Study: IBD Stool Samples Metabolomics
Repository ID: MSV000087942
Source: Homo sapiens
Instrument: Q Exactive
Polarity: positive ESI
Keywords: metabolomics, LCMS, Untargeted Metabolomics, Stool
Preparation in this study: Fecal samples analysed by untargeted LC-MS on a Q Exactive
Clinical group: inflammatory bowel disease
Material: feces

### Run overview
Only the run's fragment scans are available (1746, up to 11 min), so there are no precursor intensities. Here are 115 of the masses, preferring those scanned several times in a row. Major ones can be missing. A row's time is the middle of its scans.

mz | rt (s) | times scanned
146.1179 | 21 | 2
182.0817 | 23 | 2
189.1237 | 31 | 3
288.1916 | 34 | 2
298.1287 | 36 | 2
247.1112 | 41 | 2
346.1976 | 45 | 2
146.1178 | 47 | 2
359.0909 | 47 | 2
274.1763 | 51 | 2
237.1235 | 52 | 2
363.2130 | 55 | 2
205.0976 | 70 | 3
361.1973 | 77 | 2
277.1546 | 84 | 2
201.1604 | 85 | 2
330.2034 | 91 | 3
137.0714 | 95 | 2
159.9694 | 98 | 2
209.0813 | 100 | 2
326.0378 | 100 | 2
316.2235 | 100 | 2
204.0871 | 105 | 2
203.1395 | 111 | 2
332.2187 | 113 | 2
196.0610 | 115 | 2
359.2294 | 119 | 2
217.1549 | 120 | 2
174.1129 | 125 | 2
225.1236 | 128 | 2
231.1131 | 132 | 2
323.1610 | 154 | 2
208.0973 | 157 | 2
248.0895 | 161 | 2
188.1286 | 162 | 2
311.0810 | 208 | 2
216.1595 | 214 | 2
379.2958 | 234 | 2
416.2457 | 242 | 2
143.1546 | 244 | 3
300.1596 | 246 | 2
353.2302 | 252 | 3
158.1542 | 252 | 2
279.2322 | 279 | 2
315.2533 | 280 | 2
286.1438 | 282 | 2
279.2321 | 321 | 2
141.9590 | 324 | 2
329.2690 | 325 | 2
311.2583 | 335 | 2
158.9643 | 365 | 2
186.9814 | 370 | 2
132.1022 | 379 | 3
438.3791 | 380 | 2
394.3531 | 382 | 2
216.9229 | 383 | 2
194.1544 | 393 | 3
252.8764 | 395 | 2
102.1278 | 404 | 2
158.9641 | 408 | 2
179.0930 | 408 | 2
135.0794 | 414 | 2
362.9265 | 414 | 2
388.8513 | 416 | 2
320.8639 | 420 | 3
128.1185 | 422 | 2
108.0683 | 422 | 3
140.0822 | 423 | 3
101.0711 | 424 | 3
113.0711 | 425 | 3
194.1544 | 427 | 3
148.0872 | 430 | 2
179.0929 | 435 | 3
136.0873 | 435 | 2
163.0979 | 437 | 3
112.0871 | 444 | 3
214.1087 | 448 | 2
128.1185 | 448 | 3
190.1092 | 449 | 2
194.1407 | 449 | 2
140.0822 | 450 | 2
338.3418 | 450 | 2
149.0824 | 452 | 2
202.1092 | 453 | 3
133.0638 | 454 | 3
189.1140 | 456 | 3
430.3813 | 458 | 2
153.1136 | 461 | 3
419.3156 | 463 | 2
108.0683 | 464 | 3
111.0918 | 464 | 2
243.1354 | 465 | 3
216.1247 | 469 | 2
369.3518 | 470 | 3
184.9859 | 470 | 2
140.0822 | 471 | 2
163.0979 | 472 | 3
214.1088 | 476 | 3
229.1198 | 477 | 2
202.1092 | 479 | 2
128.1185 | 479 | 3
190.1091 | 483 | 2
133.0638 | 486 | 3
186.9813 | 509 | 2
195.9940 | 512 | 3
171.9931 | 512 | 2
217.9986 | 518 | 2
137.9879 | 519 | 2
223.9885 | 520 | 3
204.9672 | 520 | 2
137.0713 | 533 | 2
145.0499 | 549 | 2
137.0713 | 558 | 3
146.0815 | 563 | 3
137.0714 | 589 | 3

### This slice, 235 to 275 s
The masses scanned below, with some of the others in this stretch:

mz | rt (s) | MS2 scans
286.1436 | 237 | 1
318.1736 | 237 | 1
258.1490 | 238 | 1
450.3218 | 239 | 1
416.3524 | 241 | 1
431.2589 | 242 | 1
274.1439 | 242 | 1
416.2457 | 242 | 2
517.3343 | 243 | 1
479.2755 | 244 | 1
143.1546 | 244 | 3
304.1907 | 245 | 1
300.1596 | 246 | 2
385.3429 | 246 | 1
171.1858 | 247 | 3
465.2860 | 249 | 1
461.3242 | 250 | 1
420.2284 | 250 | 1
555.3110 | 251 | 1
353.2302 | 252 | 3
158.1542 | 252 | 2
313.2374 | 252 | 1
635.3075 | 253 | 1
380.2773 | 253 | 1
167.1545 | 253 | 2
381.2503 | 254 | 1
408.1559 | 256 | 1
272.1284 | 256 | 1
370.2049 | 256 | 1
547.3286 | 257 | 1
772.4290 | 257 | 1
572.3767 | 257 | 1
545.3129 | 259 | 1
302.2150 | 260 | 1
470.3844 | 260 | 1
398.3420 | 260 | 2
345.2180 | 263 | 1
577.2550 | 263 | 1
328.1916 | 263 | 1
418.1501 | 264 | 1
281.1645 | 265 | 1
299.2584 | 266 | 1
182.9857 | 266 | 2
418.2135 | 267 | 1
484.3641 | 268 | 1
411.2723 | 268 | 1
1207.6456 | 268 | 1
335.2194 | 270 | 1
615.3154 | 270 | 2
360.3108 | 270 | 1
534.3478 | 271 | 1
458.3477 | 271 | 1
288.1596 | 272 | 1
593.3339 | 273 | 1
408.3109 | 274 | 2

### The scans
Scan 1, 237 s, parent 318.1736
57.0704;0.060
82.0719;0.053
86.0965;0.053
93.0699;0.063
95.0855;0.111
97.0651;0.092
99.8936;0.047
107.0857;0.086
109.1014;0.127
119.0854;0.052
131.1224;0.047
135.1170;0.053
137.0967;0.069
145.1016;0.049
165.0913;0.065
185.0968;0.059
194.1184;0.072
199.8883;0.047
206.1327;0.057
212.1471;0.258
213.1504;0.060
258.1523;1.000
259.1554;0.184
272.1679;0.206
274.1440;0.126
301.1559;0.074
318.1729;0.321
Neutral losses: CH2O2 to 272.1679, C2H4O2 to 258.1523. Ranked ion formulas (unconfirmed): C15H28NO4S+, score 0.84. Top candidate: [M+H]+ of C15H27NO4S. If C15H28NO4S+: fragment formulas: 272.1679 C14H26NO2S+, 258.1523 C13H24NO2S+, 212.1471 C12H22NS+, 194.1184 C11H16NO2+, 185.0968 C13H13O+, 165.0913 C10H13O2+, 145.1016 C11H13+, 137.0967 C9H13O+, 135.1170 C10H15+, 119.0854 C9H11+, 109.1014 C8H13+, 107.0857 C8H11+, 97.0651 C6H9O+, 95.0855 C7H11+, 93.0699 C7H9+, 86.0965 C5H12N+, 57.0704 C4H9+.

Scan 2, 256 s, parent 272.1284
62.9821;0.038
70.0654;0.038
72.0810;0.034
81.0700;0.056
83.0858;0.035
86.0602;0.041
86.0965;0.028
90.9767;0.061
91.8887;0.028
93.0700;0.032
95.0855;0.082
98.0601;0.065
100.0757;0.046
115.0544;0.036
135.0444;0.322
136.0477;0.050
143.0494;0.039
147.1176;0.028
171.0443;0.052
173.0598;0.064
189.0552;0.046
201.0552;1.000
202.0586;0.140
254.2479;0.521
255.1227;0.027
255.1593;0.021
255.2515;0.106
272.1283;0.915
The ion is C16H18NO3+. A better scan would help confirm this. (p = 0.93).
Assigned peaks:
  m/z 81.0700 C6H9+
  m/z 86.0602 C4H8NO+
  m/z 95.0855 C7H11+
  m/z 98.0601 C5H8NO+
  m/z 100.0757 C5H10NO+
  m/z 135.0444 C8H7O2+
  m/z 171.0443 C11H7O2+
  m/z 173.0598 C11H9O2+
  m/z 189.0552 C11H9O3+
  m/z 201.0552 C12H9O3+
  m/z 272.1283 C16H18NO3+ (precursor)

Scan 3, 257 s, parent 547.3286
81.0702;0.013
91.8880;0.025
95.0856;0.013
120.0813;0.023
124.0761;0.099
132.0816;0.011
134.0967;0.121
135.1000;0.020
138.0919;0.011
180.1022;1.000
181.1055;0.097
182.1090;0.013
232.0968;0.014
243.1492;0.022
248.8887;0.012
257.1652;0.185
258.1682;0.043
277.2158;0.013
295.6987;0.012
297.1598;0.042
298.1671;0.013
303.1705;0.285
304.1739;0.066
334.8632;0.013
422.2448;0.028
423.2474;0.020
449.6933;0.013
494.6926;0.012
Best ion formula, uncertain: C32H43N4O4+. (p = 0.58).
Assigned peaks:
  m/z 124.0761 C7H10NO+
  m/z 134.0967 C9H12N+
  m/z 180.1022 C10H14NO2+
  m/z 257.1652 C16H21N2O+
  m/z 297.1598 C18H21N2O2+
  m/z 303.1705 C17H23N2O3+

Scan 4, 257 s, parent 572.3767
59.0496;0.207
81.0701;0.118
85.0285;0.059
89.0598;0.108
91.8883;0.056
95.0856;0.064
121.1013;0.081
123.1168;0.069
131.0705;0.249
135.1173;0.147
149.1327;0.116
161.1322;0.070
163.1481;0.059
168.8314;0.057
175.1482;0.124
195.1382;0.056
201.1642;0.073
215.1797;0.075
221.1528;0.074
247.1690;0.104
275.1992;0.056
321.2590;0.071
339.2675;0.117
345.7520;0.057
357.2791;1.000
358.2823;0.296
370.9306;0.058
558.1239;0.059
Small ions: 163.1481 C12H19+, 149.1327 C11H17+, 135.1173 C10H15+, 131.0705 C6H11O3+, 123.1168 C9H15+, 121.1013 C9H13+, 95.0856 C7H11+, 89.0598 C4H9O2+, 85.0285 C4H5O2+, 81.0701 C6H9+, 59.0496 C3H7O+.

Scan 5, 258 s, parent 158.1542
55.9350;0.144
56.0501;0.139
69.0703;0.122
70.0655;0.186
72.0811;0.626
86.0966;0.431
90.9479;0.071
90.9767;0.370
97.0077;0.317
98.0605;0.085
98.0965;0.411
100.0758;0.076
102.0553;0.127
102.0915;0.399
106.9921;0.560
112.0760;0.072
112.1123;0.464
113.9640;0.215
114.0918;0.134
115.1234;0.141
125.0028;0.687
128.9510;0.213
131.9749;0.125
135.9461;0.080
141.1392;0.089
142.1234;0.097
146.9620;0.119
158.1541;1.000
Best ion formula, uncertain: C9H20NO+.

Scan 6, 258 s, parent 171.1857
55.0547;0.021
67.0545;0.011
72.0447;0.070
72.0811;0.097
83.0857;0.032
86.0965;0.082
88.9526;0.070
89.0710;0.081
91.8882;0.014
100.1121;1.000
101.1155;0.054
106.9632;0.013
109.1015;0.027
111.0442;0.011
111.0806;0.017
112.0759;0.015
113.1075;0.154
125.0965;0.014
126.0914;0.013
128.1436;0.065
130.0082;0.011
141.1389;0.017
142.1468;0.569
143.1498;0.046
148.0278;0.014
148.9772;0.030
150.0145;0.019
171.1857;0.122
Likely formula C10H22N2 ([M+H]+, ion C10H23N2+). (p = 0.89).
Assigned peaks:
  m/z 72.0811 C4H10N+
  m/z 86.0965 C5H12N+
  m/z 100.1121 C6H14N+
  m/z 113.1075 C6H13N2+
  m/z 128.1436 C8H18N+
  m/z 171.1857 C10H23N2+ (precursor)
Structure candidates for C10H22N2 [M+H]+, most likely first:
  N,N,N',N'-tetraethylethene-1,2-diamine, CCN(C=CN(CC)CC)CC 0.17
  other 0.83

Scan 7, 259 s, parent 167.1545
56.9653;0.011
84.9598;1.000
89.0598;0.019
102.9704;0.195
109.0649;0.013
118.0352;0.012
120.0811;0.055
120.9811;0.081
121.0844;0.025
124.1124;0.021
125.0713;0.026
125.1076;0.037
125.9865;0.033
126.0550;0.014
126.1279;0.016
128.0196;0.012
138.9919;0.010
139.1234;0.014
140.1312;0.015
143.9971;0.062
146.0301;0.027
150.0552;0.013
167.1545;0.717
Best ion formula, uncertain: C10H19N2+. The call may need more than this one scan. Much of the strong signal is not assigned to this ion.

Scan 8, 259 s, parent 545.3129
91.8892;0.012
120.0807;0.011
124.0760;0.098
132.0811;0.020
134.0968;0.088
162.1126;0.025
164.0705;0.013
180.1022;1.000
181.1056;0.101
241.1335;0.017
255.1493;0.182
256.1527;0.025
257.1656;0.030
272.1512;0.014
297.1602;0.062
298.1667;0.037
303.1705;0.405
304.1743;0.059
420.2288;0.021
Likely formula C32H40N4O4 ([M+H]+, ion C32H41N4O4+). (p = 0.72).
Assigned peaks:
  m/z 124.0760 C7H10NO+
  m/z 134.0968 C9H12N+
  m/z 180.1022 C10H14NO2+
  m/z 255.1493 C16H19N2O+
  m/z 297.1602 C18H21N2O2+
  m/z 303.1705 C17H23N2O3+

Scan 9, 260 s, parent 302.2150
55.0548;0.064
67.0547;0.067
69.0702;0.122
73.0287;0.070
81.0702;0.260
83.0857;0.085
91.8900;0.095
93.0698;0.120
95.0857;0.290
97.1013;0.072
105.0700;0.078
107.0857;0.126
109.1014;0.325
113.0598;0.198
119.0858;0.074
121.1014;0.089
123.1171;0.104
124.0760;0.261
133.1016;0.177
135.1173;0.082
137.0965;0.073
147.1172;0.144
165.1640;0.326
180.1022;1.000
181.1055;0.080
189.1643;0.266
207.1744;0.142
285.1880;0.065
Best ion formula, uncertain: C16H32NO2S+. A better scan would help confirm this. (p = 0.79).
Assigned peaks:
  m/z 55.0548 C4H7+
  m/z 67.0547 C5H7+
  m/z 69.0702 C5H9+
  m/z 73.0287 C3H5O2+
  m/z 81.0702 C6H9+
  m/z 83.0857 C6H11+
  m/z 93.0698 C7H9+
  m/z 95.0857 C7H11+
  m/z 97.1013 C7H13+
  m/z 105.0700 C8H9+
  m/z 107.0857 C8H11+
  m/z 109.1014 C8H13+
  m/z 113.0598 C6H9O2+
  m/z 119.0858 C9H11+
  m/z 121.1014 C9H13+
  m/z 123.1171 C9H15+
  m/z 124.0760 C7H10NO+
  m/z 133.1016 C10H13+
  m/z 135.1173 C10H15+
  m/z 137.0965 C9H13O+
  m/z 147.1172 C11H15+
  m/z 165.1640 C12H21+
  m/z 189.1643 C14H21+
  m/z 207.1744 C14H23O+
  m/z 285.1880 C16H29O2S+

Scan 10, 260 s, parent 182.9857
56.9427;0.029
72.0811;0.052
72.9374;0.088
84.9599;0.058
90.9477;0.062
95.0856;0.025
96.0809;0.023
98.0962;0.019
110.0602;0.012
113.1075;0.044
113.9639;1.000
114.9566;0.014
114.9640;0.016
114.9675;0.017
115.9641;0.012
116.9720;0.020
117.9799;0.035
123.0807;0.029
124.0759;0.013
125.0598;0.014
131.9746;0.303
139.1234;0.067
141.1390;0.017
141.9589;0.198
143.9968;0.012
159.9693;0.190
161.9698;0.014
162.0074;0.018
Likely inorganic or metal-containing ion. (p = 0.80)

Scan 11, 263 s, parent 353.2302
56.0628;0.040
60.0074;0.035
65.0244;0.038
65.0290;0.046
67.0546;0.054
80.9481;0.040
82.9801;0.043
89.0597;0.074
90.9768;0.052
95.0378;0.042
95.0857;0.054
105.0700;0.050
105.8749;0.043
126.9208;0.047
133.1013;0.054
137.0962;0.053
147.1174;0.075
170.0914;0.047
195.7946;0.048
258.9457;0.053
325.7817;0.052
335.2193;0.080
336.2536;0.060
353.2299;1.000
Best ion formula, uncertain: C18H34NaO5+. A better scan would help confirm this. (p = 0.74).
Assigned peaks:
  m/z 65.0244 CH5O3+
  m/z 67.0546 C5H7+
  m/z 95.0857 C7H11+
  m/z 105.0700 C8H9+
  m/z 133.1013 C10H13+
  m/z 137.0962 C9H13O+
  m/z 147.1174 C11H15+
  m/z 335.2193 C18H32NaO4+
  m/z 353.2299 C18H34NaO5+ (precursor)

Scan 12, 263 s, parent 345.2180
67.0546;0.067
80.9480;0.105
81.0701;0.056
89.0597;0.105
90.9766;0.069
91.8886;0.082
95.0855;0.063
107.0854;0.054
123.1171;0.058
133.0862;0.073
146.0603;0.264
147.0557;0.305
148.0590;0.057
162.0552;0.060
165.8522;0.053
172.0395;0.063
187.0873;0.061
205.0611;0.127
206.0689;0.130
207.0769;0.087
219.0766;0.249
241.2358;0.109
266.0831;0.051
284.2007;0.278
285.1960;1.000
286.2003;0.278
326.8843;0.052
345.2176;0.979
Likely formula C20H28N2O3 ([M+H]+, ion C20H29N2O3+). (p = 0.82).
Assigned peaks:
  m/z 67.0546 C5H7+
  m/z 81.0701 C6H9+
  m/z 95.0855 C7H11+
  m/z 107.0854 C8H11+
  m/z 123.1171 C9H15+
  m/z 146.0603 C9H8NO+
  m/z 147.0557 C8H7N2O+
  m/z 162.0552 C9H8NO2+
  m/z 172.0395 C10H6NO2+
  m/z 187.0873 C11H11N2O+
  m/z 205.0611 C10H9N2O3+
  m/z 206.0689 C10H10N2O3+•
  m/z 207.0769 C10H11N2O3+
  m/z 219.0766 C11H11N2O3+
  m/z 284.2007 C19H26NO+
  m/z 285.1960 C18H25N2O+
  m/z 345.2176 C20H29N2O3+ (precursor)

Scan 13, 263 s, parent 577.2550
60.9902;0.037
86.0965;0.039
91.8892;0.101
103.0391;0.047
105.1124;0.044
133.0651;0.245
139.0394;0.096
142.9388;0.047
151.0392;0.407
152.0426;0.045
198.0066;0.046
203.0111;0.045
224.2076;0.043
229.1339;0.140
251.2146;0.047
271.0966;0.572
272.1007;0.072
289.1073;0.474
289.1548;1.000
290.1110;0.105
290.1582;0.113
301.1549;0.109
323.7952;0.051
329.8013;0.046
Small ions: 139.0394 C7H7O3+. Ranked ion formulas (unconfirmed): C32H37N2O8+, score 0.27.

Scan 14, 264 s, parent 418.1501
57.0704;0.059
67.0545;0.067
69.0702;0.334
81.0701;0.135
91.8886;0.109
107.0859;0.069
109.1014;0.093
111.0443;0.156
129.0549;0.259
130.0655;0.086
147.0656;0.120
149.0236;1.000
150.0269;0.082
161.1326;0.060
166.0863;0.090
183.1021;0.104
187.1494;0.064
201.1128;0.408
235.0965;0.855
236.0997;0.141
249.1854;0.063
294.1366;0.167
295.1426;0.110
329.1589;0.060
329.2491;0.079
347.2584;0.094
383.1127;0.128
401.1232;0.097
Tentatively CC(C)(COC(=O)c1ccc(C(=O)O)cc1)COC(=O)c1ccc(C(=O)O)cc1 or a related isomer (C21H20O8, [M+NH4]+). (p = 0.51).
Assigned peaks:
  m/z 57.0704 C4H9+
  m/z 67.0545 C5H7+
  m/z 69.0702 C5H9+
  m/z 81.0701 C6H9+
  m/z 107.0859 C8H11+
  m/z 109.1014 C8H13+
  m/z 111.0443 C6H7O2+
  m/z 129.0549 C6H9O3+
  m/z 147.0656 C6H11O4+
  m/z 149.0236 C8H5O3+
  m/z 161.1326 C12H17+
  m/z 166.0863 C9H12NO2+
  m/z 183.1021 C10H15O3+
  m/z 187.1494 C14H19+
  m/z 201.1128 C10H17O4+
  m/z 235.0965 C13H15O4+
  m/z 295.1426 C15H21NO5+•
  m/z 383.1127 C21H19O7+
  m/z 401.1232 C21H21O8+
Structure candidates for C21H20O8 [M+NH4]+, most likely first:
  CC(C)(COC(=O)c1ccc(C(=O)O)cc1)COC(=O)c1ccc(C(=O)O)cc1 0.30
  CC(C)(COC(=O)c1cccc(C(=O)O)c1)COC(=O)c1cccc(C(=O)O)c1 0.15
  CC(C)(COC(=O)c1ccccc1C(=O)O)COC(=O)c1ccccc1C(=O)O 0.08
  4-[5-(4-carboxybenzoyl)oxypentoxycarbonyl]benzoic acid, O=C(O)c1ccc(C(=O)OCCCCCOC(=O)c2ccc(C(=O)O)cc2)cc1 0.05
  other 0.42

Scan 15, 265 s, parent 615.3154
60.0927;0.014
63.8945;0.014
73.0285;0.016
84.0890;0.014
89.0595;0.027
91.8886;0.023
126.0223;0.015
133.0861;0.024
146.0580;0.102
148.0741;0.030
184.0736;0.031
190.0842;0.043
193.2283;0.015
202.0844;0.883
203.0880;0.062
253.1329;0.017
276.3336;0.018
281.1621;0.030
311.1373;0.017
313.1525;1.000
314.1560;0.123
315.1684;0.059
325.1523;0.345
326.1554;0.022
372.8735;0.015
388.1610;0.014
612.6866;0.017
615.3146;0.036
[M+Na]+ of C33H44N4O6, probably Urobilinogen, CCC1=C(C)C(Cc2[nH]c(Cc3[nH]c(CC4NC(=O)C(C)=C4CC)c(C)c3CCC(=O)O)c(CCC(=O)O)c2C)NC1=O. (p = 0.72). Class: Tetrapyrroles and derivatives.
Assigned peaks:
  m/z 146.0580 C7H9NNaO+
  m/z 190.0842 C9H13NNaO2+
  m/z 202.0844 C10H13NNaO2+
  m/z 313.1525 C16H22N2NaO3+
  m/z 315.1684 C16H24N2NaO3+
  m/z 615.3146 C33H44N4NaO6+ (precursor)
Structure candidates for C33H44N4O6 [M+Na]+, most likely first:
  Urobilinogen, CCC1=C(C)C(Cc2[nH]c(Cc3[nH]c(CC4NC(=O)C(C)=C4CC)c(C)c3CCC(=O)O)c(CCC(=O)O)c2C)NC1=O 0.72
  CCC1=C(C)C(Cc2[nH]c(Cc3[nH]c(CC4NC(=O)C(CC)=C4C)c(C)c3CCC(=O)O)c(CCC(=O)O)c2C)NC1=O 0.08
  other 0.20

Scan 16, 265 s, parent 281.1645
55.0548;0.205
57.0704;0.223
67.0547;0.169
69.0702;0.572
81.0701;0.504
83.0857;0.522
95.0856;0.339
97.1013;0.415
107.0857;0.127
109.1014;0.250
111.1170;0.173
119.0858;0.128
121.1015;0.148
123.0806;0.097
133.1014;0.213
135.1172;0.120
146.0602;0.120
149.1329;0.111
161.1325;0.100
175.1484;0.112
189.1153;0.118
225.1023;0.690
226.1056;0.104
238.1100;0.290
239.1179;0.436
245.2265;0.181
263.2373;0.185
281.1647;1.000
Best ion formula, uncertain: C18H21N2O+. A better scan would help confirm this. (p = 0.83).
Assigned peaks:
  m/z 55.0548 C4H7+
  m/z 57.0704 C4H9+
  m/z 67.0547 C5H7+
  m/z 69.0702 C5H9+
  m/z 81.0701 C6H9+
  m/z 83.0857 C6H11+
  m/z 95.0856 C7H11+
  m/z 97.1013 C7H13+
  m/z 107.0857 C8H11+
  m/z 109.1014 C8H13+
  m/z 111.1170 C8H15+
  m/z 119.0858 C9H11+
  m/z 121.1015 C9H13+
  m/z 123.0806 C8H11O+
  m/z 133.1014 C10H13+
  m/z 135.1172 C10H15+
  m/z 146.0602 C9H8NO+
  m/z 149.1329 C11H17+
  m/z 161.1325 C12H17+
  m/z 189.1153 C12H15NO+•
  m/z 225.1023 C14H13N2O+
  m/z 238.1100 C15H14N2O+•
  m/z 239.1179 C15H15N2O+
  m/z 281.1647 C18H21N2O+ (precursor)

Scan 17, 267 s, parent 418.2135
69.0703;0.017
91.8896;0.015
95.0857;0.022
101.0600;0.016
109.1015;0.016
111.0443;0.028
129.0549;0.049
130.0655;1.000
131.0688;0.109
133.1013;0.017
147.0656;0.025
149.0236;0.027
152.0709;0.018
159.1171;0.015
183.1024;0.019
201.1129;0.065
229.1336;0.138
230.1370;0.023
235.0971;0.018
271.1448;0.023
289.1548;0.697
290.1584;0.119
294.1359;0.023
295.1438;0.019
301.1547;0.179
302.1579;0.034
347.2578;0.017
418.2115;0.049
Likely formula C25H27N3O3 ([M+H]+, ion C25H28N3O3+). (p = 0.87).
Assigned peaks:
  m/z 129.0549 C6H9O3+
  m/z 130.0655 C9H8N+
  m/z 229.1336 C14H17N2O+
  m/z 289.1548 C16H21N2O3+
  m/z 301.1547 C17H21N2O3+
  m/z 418.2115 C25H28N3O3+ (precursor)

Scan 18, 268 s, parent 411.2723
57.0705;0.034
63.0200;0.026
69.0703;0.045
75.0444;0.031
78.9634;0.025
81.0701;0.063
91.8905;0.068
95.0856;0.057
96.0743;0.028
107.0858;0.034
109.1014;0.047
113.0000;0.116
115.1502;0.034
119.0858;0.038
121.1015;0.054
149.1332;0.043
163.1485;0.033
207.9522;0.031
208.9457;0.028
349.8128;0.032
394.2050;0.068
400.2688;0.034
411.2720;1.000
Small ions: 163.1485 C12H19+, 149.1332 C11H17+, 121.1015 C9H13+, 119.0858 C9H11+, 109.1014 C8H13+, 107.0858 C8H11+, 95.0856 C7H11+, 81.0701 C6H9+, 75.0444 C3H7O2+, 69.0703 C5H9+, 57.0705 C4H9+.

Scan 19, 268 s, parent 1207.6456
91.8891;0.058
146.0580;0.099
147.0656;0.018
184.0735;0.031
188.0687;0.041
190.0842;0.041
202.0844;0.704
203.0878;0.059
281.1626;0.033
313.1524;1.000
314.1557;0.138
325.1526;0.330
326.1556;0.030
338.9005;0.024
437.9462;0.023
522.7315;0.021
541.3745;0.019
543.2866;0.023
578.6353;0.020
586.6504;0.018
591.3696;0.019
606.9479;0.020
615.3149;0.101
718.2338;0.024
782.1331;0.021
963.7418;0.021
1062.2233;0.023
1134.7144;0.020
Comes out with scan 15, and together they fit one molecule, C33H44N4O6, as [M+Na]+ there and [2M+Na]+ here. So this ion is probably C66H88N8NaO12+.
Assigned peaks:
  m/z 146.0580 C7H9NNaO+

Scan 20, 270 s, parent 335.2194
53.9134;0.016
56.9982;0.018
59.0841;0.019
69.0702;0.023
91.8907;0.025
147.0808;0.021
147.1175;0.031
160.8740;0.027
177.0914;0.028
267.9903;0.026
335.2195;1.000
Best ion formula, uncertain: C18H32NaO4+.

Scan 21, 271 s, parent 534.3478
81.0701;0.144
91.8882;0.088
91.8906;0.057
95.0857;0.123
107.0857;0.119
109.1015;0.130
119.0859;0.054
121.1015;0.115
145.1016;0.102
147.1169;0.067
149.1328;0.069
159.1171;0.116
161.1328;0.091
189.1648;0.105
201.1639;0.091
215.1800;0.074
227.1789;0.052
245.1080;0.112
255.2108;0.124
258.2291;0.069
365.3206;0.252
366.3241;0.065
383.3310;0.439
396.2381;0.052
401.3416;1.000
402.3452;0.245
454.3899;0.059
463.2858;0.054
Likely formula C27H48O7S ([M+NH4]+, ion C27H52NO7S+).

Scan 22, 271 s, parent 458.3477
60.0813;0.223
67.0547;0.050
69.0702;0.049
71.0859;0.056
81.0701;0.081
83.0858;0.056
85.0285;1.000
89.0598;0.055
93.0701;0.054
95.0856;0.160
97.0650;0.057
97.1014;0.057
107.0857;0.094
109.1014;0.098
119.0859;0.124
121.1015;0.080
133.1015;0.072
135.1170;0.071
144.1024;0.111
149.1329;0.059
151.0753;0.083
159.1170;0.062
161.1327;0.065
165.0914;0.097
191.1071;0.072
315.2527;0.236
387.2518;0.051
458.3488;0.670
Fragments are those of a acylcarnitine. Mass fits CAR 18:1;O2, C25H47NO6, as [M+H]+.
Assigned peaks:
  m/z 60.0813 C3H10N+
  m/z 67.0547 C5H7+
  m/z 69.0702 C5H9+
  m/z 71.0859 C5H11+
  m/z 81.0701 C6H9+
  m/z 83.0858 C6H11+
  m/z 85.0285 C4H5O2+
  m/z 93.0701 C7H9+
  m/z 95.0856 C7H11+
  m/z 97.0650 C6H9O+
  m/z 97.1014 C7H13+
  m/z 107.0857 C8H11+
  m/z 109.1014 C8H13+
  m/z 119.0859 C9H11+
  m/z 121.1015 C9H13+
  m/z 133.1015 C10H13+
  m/z 135.1170 C10H15+
  m/z 144.1024 C7H14NO2+
  m/z 149.1329 C11H17+
  m/z 151.0753 C9H11O2+
  m/z 159.1170 C12H15+
  m/z 161.1327 C12H17+
  m/z 165.0914 C10H13O2+
  m/z 191.1071 C12H15O2+
  m/z 315.2527 C18H35O4+
  m/z 458.3488 C25H48NO6+ (precursor)

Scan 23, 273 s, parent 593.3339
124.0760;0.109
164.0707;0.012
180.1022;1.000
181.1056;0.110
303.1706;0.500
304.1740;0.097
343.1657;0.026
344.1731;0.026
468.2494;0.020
Elutes with scan 15, and together they fit one molecule, C33H44N4O6, as [M+Na]+ there and [M+H]+ here. Tentatively Urobilinogen, CCC1=C(C)C(Cc2[nH]c(Cc3[nH]c(CC4NC(=O)C(C)=C4CC)c(C)c3CCC(=O)O)c(CCC(=O)O)c2C)NC1=O (C33H44N4O6, [M+H]+). (p = 0.65). Class: Tetrapyrroles and derivatives.
Assigned peaks:
  m/z 124.0760 C7H10NO+
  m/z 180.1022 C10H14NO2+
  m/z 303.1706 C17H23N2O3+
Structure candidates for C33H44N4O6 [M+H]+, most likely first:
  Urobilinogen, CCC1=C(C)C(Cc2[nH]c(Cc3[nH]c(CC4NC(=O)C(C)=C4CC)c(C)c3CCC(=O)O)c(CCC(=O)O)c2C)NC1=O 0.65
  CCC1=C(C)C(Cc2[nH]c(Cc3[nH]c(CC4NC(=O)C(CC)=C4C)c(C)c3CCC(=O)O)c(CCC(=O)O)c2C)NC1=O 0.06
  other 0.29

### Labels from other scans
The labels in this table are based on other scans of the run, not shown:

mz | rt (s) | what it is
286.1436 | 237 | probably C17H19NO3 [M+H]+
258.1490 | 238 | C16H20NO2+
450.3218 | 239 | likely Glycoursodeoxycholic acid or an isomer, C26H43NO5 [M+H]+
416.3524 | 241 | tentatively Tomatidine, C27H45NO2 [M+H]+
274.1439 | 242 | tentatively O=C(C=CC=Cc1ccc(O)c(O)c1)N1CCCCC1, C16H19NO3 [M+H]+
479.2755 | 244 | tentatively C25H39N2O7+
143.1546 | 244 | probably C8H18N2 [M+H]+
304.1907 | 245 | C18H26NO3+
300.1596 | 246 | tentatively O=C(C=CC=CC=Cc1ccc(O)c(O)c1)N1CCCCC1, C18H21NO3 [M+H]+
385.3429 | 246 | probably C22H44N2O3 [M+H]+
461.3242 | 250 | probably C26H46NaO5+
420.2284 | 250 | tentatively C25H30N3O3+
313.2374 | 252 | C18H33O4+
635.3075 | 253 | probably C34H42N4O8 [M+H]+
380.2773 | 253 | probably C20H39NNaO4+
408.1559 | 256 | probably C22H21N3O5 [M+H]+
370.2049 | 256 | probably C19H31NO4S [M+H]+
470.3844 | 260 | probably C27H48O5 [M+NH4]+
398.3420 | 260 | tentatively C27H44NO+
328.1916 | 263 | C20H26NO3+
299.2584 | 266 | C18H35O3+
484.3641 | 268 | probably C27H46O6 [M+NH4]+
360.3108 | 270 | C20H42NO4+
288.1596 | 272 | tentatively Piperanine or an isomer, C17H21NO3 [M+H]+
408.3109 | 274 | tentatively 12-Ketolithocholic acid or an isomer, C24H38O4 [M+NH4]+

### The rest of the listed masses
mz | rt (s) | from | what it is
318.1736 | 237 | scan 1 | not assigned
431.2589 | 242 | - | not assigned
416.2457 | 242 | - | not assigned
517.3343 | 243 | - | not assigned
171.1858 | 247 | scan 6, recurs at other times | probably C10H22N2 [M+H]+ (perhaps background, or a peak's tail)
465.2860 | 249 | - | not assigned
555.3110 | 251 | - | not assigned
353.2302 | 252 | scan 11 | tentatively C18H34NaO5+
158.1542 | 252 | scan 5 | tentatively C9H20NO+
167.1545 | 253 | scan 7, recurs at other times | tentatively C10H19N2+ (the spectrum may be mixed) (perhaps background, or a peak's tail)
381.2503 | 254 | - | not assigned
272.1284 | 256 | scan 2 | probably C16H18NO3+
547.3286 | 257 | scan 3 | tentatively C32H43N4O4+
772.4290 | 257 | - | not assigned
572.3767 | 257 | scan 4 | not assigned
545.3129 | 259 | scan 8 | probably C32H40N4O4 [M+H]+
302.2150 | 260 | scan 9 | tentatively C16H32NO2S+
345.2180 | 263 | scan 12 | probably C20H28N2O3 [M+H]+
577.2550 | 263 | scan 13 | not assigned
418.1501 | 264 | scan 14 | tentatively CC(C)(COC(=O)c1ccc(C(=O)O)cc1)COC(=O)c1ccc(C(=O)O)cc1 or an isomer, C21H20O8 [M+NH4]+
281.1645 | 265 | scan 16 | tentatively C18H21N2O+
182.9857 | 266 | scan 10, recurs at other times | probably an inorganic or metal-containing ion (perhaps background, or a peak's tail)
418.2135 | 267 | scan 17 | probably C25H27N3O3 [M+H]+
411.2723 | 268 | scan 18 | not assigned
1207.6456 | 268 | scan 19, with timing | probably [2M+Na]+ of the molecule that gives 615.3154 (likely Urobilinogen)
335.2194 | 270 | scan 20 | tentatively C18H32NaO4+
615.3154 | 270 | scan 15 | likely Urobilinogen, C33H44N4O6 [M+Na]+
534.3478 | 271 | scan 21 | probably C27H48O7S [M+NH4]+
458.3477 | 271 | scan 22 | CAR 18:1;O2, C25H47NO6 [M+H]+
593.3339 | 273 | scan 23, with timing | probably [M+H]+ of the molecule that gives 615.3154 (likely Urobilinogen)

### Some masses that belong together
- At 270 s, 3 masses probably come from one molecule, likely Urobilinogen (C33H44N4O6): 615.3154 [M+Na]+, 593.3339 [M+H]+ and 1207.6456 [2M+Na]+.